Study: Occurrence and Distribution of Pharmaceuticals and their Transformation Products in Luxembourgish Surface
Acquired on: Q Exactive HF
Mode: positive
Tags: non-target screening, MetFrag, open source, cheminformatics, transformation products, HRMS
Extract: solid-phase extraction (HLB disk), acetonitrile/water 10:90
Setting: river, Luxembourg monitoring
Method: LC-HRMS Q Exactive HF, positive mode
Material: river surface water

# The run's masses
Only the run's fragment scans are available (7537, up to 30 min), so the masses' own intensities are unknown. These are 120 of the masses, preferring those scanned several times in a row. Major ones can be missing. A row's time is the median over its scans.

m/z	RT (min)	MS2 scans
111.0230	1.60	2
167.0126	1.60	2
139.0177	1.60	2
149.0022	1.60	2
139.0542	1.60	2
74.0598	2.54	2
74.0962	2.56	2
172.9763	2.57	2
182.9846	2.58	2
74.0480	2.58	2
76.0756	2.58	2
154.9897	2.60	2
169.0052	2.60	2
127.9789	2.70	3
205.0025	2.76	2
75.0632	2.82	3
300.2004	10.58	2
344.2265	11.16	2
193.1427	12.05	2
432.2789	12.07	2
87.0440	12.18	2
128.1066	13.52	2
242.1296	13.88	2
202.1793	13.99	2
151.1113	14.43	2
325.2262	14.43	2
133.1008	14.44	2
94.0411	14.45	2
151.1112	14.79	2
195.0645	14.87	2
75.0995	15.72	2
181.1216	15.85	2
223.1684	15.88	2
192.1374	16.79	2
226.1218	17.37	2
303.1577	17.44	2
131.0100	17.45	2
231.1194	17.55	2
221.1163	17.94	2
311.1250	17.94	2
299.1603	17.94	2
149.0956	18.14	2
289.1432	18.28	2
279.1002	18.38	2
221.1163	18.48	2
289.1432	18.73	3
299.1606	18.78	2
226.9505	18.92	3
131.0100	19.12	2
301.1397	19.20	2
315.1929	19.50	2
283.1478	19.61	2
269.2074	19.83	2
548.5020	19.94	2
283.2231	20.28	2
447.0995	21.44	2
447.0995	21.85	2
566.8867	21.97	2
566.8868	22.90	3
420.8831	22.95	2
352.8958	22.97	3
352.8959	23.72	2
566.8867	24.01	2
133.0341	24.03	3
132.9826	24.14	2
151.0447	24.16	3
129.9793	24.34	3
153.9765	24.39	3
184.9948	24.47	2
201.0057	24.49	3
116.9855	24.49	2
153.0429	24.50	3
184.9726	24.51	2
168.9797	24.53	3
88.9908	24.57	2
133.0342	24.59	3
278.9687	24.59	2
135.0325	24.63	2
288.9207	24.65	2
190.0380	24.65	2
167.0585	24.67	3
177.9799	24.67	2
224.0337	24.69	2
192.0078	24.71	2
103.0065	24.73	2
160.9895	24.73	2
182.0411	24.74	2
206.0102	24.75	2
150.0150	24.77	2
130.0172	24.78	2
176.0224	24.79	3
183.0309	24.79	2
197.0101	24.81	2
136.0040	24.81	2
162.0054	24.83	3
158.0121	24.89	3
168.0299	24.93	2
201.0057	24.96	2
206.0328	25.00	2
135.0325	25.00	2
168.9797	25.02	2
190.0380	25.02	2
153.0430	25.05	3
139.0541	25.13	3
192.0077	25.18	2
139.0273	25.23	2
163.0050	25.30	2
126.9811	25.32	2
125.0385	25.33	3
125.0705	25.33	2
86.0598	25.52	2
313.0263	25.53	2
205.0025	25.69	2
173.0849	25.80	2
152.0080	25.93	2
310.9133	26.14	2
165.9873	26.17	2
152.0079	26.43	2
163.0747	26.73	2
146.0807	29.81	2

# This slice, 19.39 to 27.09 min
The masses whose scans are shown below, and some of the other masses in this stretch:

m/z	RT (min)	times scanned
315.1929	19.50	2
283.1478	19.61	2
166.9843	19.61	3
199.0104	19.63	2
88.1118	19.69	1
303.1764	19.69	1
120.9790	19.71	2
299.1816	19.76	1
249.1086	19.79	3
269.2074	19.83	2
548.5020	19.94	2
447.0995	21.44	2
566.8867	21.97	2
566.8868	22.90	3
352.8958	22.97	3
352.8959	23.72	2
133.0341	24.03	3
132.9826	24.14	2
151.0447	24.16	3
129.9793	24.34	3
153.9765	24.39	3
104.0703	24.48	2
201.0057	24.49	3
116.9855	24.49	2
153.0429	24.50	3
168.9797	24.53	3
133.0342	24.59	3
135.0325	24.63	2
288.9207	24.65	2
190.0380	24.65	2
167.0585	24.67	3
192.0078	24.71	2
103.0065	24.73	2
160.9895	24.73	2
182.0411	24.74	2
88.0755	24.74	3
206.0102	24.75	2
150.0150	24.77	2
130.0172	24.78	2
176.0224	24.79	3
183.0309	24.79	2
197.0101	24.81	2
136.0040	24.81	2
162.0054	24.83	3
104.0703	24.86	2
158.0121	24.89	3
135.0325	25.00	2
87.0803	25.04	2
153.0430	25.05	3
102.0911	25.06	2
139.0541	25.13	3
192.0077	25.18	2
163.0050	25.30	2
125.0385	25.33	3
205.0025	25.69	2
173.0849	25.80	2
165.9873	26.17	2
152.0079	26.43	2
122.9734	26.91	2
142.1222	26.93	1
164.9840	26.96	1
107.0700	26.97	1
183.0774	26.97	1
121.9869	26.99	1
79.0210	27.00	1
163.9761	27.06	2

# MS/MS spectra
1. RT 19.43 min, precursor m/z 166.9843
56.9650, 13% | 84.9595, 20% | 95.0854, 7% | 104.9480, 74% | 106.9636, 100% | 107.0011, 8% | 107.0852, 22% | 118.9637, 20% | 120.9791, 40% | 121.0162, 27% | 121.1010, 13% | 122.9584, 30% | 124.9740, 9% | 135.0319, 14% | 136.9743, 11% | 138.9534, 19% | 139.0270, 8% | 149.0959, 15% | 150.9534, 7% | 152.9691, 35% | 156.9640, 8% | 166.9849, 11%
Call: Likely inorganic or metal-containing ion. Estimated probability 0.80.

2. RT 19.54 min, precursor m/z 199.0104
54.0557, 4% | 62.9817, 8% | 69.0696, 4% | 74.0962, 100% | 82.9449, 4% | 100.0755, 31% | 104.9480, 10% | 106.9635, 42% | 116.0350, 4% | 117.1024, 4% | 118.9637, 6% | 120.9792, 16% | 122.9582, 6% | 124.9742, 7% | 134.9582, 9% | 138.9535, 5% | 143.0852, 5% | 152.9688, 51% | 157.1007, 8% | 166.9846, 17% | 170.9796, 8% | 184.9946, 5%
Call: Likely inorganic or metal-containing ion. Estimated probability 0.80.

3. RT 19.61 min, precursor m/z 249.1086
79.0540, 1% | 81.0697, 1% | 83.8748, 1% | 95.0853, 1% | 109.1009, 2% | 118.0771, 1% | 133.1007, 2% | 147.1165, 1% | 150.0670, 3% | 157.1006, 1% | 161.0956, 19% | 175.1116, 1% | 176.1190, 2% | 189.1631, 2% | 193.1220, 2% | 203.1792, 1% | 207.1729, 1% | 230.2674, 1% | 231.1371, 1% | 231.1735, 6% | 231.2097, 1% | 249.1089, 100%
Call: Fragments with one fitting formula: 147.1165 C11H15+, 133.1007 C10H13+, 109.1009 C8H13+, 95.0853 C7H11+, 79.0540 C6H7+. Formula: undetermined. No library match.

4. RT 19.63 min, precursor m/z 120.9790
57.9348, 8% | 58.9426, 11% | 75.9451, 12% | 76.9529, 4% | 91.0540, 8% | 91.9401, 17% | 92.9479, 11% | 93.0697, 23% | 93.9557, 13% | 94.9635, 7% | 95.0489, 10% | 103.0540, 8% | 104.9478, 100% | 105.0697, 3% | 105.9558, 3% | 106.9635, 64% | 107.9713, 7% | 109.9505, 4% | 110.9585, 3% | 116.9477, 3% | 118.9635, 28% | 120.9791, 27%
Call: Likely inorganic or metal-containing ion. Estimated probability 0.80.

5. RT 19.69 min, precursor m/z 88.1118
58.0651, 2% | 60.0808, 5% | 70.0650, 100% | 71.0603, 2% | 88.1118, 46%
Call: The ion is C5H14N+.

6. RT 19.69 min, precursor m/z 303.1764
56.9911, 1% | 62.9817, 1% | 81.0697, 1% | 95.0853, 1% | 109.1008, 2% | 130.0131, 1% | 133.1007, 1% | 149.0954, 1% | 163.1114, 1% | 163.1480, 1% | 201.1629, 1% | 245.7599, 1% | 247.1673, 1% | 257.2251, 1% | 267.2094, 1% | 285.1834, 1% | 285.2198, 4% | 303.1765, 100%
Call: Fragments with one fitting formula: 163.1480 C12H19+, 163.1114 C11H15O+, 133.1007 C10H13+, 109.1008 C8H13+, 95.0853 C7H11+, 81.0697 C6H9+. Formula: undetermined. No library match.

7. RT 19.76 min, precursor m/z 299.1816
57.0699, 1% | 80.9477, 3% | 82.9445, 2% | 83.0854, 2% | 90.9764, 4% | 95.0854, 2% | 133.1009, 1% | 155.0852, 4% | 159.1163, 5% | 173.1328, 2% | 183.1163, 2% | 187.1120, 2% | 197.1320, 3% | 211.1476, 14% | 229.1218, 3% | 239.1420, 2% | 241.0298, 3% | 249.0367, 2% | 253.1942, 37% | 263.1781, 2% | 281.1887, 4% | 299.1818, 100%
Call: Fragments with one fitting formula: 173.1328 C13H17+, 159.1163 C12H15+, 155.0852 C12H11+, 95.0854 C7H11+, 83.0854 C6H11+. Tentative formulas, best first: C20H27S+ 0.17. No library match.

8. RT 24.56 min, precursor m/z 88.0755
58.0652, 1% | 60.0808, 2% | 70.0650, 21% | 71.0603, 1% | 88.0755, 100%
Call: Likely formula C4H9NO ([M+H]+, ion C4H10NO+). Estimated probability 0.98.
Ranked candidates for C4H9NO [M+H]+:
- Morpholine, C1COCCN1 (0.32)
- 2-(1-Aziridinyl)ethanol, OCCN1CC1 (0.09)
- Dimethylacetamide, CC(=O)N(C)C (0.04)
- other (0.55)
Peaks:
- 88.0755 C4H10NO+ (precursor)
- 70.0650 C4H8N+ (loss of H2O)
- 60.0808 C3H10N+ (loss of CO)

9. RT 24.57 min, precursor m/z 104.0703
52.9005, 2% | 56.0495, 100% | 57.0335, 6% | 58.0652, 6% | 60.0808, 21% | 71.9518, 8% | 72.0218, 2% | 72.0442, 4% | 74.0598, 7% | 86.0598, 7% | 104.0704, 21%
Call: The ion is C4H10NO2+. Estimated probability 1.00.
Peaks:
- 104.0704 C4H10NO2+ (precursor)
- 86.0598 C4H8NO+ (loss of H2O)
- 74.0598 C3H8NO+ (loss of CH2O)
- 60.0808 C3H10N+ (loss of CO2)
- 58.0652 C3H8N+ (loss of CH2O2)
- 57.0335 C3H5O+ (loss of CH5NO)
- 56.0495 C3H6N+ (loss of CH4O2)

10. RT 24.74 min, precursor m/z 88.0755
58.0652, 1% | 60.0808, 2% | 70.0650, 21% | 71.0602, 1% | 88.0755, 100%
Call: Likely formula C4H9NO ([M+H]+, ion C4H10NO+). Estimated probability 0.98.
Ranked candidates for C4H9NO [M+H]+:
- Morpholine, C1COCCN1 (0.32)
- 2-(1-Aziridinyl)ethanol, OCCN1CC1 (0.09)
- Dimethylacetamide, CC(=O)N(C)C (0.04)
- other (0.55)
Peaks:
- 88.0755 C4H10NO+ (precursor)
- 70.0650 C4H8N+ (loss of H2O)
- 60.0808 C3H10N+ (loss of CO)

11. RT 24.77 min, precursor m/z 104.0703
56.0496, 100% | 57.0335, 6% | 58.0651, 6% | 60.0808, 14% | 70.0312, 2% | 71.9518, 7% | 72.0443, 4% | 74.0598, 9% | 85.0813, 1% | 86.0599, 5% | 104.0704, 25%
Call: The ion is C4H10NO2+. Estimated probability 1.00.
Peaks:
- 104.0704 C4H10NO2+ (precursor)
- 86.0599 C4H8NO+ (loss of H2O)
- 74.0598 C3H8NO+ (loss of CH2O)
- 60.0808 C3H10N+ (loss of CO2)
- 58.0651 C3H8N+ (loss of CH2O2)
- 57.0335 C3H5O+ (loss of CH5NO)
- 56.0496 C3H6N+ (loss of CH4O2)

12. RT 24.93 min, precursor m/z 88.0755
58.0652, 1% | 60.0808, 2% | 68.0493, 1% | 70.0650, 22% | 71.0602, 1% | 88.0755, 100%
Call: Likely formula C4H9NO ([M+H]+, ion C4H10NO+). Estimated probability 0.98.
Ranked candidates for C4H9NO [M+H]+:
- Morpholine, C1COCCN1 (0.32)
- 2-(1-Aziridinyl)ethanol, OCCN1CC1 (0.09)
- Dimethylacetamide, CC(=O)N(C)C (0.04)
- other (0.55)
Peaks:
- 88.0755 C4H10NO+ (precursor)
- 70.0650 C4H8N+ (loss of H2O)
- 60.0808 C3H10N+ (loss of CO)

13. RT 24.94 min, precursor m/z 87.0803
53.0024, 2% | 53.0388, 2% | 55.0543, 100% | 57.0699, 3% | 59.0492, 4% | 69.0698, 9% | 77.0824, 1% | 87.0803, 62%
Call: Likely formula C5H10O ([M+H]+, ion C5H11O+). Estimated probability 1.00. Likely class: Organooxygen compounds.
Ranked candidates for C5H10O [M+H]+:
- Pentanal, CCCCC=O (0.06)
- 2-Pentanone, CCCC(C)=O (0.05)
- Isovaleraldehyde, CC(C)CC=O (0.05)
- other (0.84)
Peaks:
- 87.0803 C5H11O+ (precursor)
- 69.0698 C5H9+ (loss of H2O)
- 59.0492 C3H7O+ (loss of C2H4)
- 55.0543 C4H7+ (loss of CH4O)

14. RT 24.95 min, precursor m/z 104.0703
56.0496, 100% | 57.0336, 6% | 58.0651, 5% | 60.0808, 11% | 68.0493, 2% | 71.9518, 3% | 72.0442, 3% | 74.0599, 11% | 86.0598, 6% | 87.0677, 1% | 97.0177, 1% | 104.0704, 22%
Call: The ion is C4H10NO2+. Estimated probability 1.00.
Peaks:
- 104.0704 C4H10NO2+ (precursor)
- 86.0598 C4H8NO+ (loss of H2O)
- 74.0599 C3H8NO+ (loss of CH2O)
- 60.0808 C3H10N+ (loss of CO2)
- 58.0651 C3H8N+ (loss of CH2O2)
- 57.0336 C3H5O+ (loss of CH5NO)
- 56.0496 C3H6N+ (loss of CH4O2)

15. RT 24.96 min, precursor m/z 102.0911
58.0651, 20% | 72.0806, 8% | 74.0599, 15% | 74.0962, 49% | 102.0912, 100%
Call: The ion is C5H12NO+. Estimated probability 0.94.
Peaks:
- 102.0912 C5H12NO+ (precursor)
- 74.0962 C4H12N+ (loss of CO)
- 74.0599 C3H8NO+ (loss of C2H4)
- 72.0806 C4H10N+ (loss of CH2O)
- 58.0651 C3H8N+ (loss of C2H4O)

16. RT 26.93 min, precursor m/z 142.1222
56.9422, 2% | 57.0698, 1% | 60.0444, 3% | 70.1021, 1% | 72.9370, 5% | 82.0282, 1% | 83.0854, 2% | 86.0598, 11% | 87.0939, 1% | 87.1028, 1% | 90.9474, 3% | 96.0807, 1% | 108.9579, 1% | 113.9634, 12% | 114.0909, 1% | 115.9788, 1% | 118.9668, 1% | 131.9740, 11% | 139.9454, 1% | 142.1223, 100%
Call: Ion formula probably C8H16NO+.

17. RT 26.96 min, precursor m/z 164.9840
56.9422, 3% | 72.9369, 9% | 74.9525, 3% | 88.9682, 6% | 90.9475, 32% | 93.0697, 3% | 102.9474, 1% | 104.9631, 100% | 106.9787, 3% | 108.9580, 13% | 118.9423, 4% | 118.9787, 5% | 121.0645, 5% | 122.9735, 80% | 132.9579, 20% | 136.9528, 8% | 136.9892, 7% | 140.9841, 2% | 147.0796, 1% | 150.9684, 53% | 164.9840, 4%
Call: Reads as iron adduct ion (FeC3H9O4+). Estimated probability 0.97.

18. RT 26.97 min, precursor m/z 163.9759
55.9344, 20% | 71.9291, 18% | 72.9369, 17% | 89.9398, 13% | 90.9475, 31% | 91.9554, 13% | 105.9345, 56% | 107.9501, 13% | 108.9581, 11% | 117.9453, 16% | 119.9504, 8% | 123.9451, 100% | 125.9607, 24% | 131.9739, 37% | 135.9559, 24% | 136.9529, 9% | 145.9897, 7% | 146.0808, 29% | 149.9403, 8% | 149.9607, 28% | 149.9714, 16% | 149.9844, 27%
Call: Likely inorganic or metal-containing ion. Estimated probability 0.80.

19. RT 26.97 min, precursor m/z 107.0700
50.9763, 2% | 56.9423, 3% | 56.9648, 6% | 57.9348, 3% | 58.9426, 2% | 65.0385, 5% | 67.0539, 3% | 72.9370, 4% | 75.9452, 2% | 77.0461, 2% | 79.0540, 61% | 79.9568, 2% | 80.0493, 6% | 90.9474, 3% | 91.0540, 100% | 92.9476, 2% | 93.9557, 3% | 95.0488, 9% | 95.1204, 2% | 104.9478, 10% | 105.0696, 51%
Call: Ion formula probably C4H11O3+. The call may need more than this one scan.

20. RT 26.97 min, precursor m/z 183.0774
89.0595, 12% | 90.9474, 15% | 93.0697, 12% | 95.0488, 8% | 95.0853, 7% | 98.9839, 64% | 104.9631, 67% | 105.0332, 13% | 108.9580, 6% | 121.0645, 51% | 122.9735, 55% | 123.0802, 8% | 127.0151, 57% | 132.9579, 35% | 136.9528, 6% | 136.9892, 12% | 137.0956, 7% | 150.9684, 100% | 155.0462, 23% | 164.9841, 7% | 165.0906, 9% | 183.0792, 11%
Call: The ion is C11H12NaO+. This ion alone may not settle the call. Much of the strong signal is not assigned to this ion.

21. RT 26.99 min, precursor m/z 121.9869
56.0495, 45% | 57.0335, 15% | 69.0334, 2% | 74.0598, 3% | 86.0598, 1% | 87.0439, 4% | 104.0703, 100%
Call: Formula: undetermined. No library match.

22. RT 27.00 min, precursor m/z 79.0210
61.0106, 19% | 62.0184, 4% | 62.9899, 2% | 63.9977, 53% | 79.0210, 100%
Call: Dimethyl sulfoxide, C[S+](C)[O-]; C2H6OS, [M+H]+. No standard was run. Estimated probability 0.90.
Ranked candidates for C2H6OS [M+H]+:
- Dimethyl sulfoxide, C[S+](C)[O-] (0.90)
- other (0.10)
Peaks:
- 79.0210 C2H7OS+ (precursor)
- 61.0106 C2H5S+ (loss of H2O)

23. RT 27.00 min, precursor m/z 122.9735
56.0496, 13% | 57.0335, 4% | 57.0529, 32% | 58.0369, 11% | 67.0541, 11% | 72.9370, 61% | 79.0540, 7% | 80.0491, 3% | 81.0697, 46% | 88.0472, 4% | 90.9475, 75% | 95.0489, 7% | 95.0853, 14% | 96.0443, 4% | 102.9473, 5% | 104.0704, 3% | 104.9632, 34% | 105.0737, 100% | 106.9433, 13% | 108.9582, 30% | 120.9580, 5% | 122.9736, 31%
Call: Neutral losses: H2O to 104.9632, CH4O to 90.9475. Formula: undetermined. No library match.

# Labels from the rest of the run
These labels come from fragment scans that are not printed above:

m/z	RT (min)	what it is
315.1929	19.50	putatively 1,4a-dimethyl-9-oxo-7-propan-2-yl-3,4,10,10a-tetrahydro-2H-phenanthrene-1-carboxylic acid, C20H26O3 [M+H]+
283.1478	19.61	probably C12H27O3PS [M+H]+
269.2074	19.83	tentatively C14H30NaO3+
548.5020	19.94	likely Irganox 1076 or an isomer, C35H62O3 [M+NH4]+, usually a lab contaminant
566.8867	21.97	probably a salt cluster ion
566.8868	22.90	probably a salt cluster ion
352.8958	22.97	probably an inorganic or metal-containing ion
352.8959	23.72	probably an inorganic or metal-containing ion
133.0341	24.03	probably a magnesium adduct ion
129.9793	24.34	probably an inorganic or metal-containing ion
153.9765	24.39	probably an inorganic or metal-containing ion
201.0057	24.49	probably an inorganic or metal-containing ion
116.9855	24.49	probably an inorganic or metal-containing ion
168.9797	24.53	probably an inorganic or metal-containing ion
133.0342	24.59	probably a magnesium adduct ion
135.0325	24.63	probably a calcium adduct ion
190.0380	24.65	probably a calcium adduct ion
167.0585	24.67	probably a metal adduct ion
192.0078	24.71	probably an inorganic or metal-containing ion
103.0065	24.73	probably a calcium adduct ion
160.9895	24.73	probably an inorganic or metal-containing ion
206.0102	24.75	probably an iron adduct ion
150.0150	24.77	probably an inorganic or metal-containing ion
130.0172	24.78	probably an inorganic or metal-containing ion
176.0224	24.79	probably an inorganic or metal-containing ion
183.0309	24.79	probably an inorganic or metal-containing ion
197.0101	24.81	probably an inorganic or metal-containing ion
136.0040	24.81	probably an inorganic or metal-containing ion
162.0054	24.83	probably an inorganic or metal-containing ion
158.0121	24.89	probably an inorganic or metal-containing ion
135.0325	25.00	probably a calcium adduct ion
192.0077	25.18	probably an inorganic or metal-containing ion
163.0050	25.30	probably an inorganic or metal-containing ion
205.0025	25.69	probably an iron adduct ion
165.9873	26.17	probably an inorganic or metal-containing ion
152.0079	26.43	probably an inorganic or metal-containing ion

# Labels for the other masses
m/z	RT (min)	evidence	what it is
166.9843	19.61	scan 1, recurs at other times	probably an inorganic or metal-containing ion (perhaps background, or a peak's tail)
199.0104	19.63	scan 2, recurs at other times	probably an inorganic or metal-containing ion (perhaps background, or a peak's tail)
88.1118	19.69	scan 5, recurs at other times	probably C5H14N+ (perhaps background, or a peak's tail)
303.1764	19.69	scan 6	unlabelled
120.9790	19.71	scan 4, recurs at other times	probably an inorganic or metal-containing ion (perhaps background, or a peak's tail)
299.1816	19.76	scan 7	unlabelled
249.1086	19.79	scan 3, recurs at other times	unlabelled (perhaps background, or a peak's tail)
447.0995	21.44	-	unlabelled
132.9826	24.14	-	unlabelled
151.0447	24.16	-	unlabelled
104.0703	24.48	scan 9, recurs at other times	C4H10NO2+ (perhaps background, or a peak's tail)
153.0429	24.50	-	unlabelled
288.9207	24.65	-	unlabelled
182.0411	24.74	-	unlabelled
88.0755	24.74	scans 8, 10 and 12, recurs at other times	probably C4H9NO [M+H]+ (perhaps background, or a peak's tail)
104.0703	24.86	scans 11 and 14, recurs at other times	C4H10NO2+ (perhaps background, or a peak's tail)
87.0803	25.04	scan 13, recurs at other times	probably C5H10O [M+H]+ (perhaps background, or a peak's tail)
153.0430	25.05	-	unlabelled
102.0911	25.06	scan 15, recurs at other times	C5H12NO+ (perhaps background, or a peak's tail)
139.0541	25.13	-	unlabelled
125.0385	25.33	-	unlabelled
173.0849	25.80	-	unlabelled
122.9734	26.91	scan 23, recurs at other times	unlabelled (perhaps background, or a peak's tail)
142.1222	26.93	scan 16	tentatively C8H16NO+
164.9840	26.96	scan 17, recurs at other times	probably an iron adduct ion (perhaps background, or a peak's tail)
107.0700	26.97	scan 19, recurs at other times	tentatively C4H11O3+ (perhaps background, or a peak's tail)
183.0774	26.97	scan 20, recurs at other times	probably C11H12NaO+ (the spectrum may be mixed) (perhaps background, or a peak's tail)
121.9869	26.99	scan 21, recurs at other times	unlabelled (perhaps background, or a peak's tail)
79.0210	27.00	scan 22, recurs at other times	Dimethyl sulfoxide, C2H6OS [M+H]+, usually a lab contaminant (perhaps background, or a peak's tail)
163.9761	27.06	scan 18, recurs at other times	probably an inorganic or metal-containing ion (perhaps background, or a peak's tail)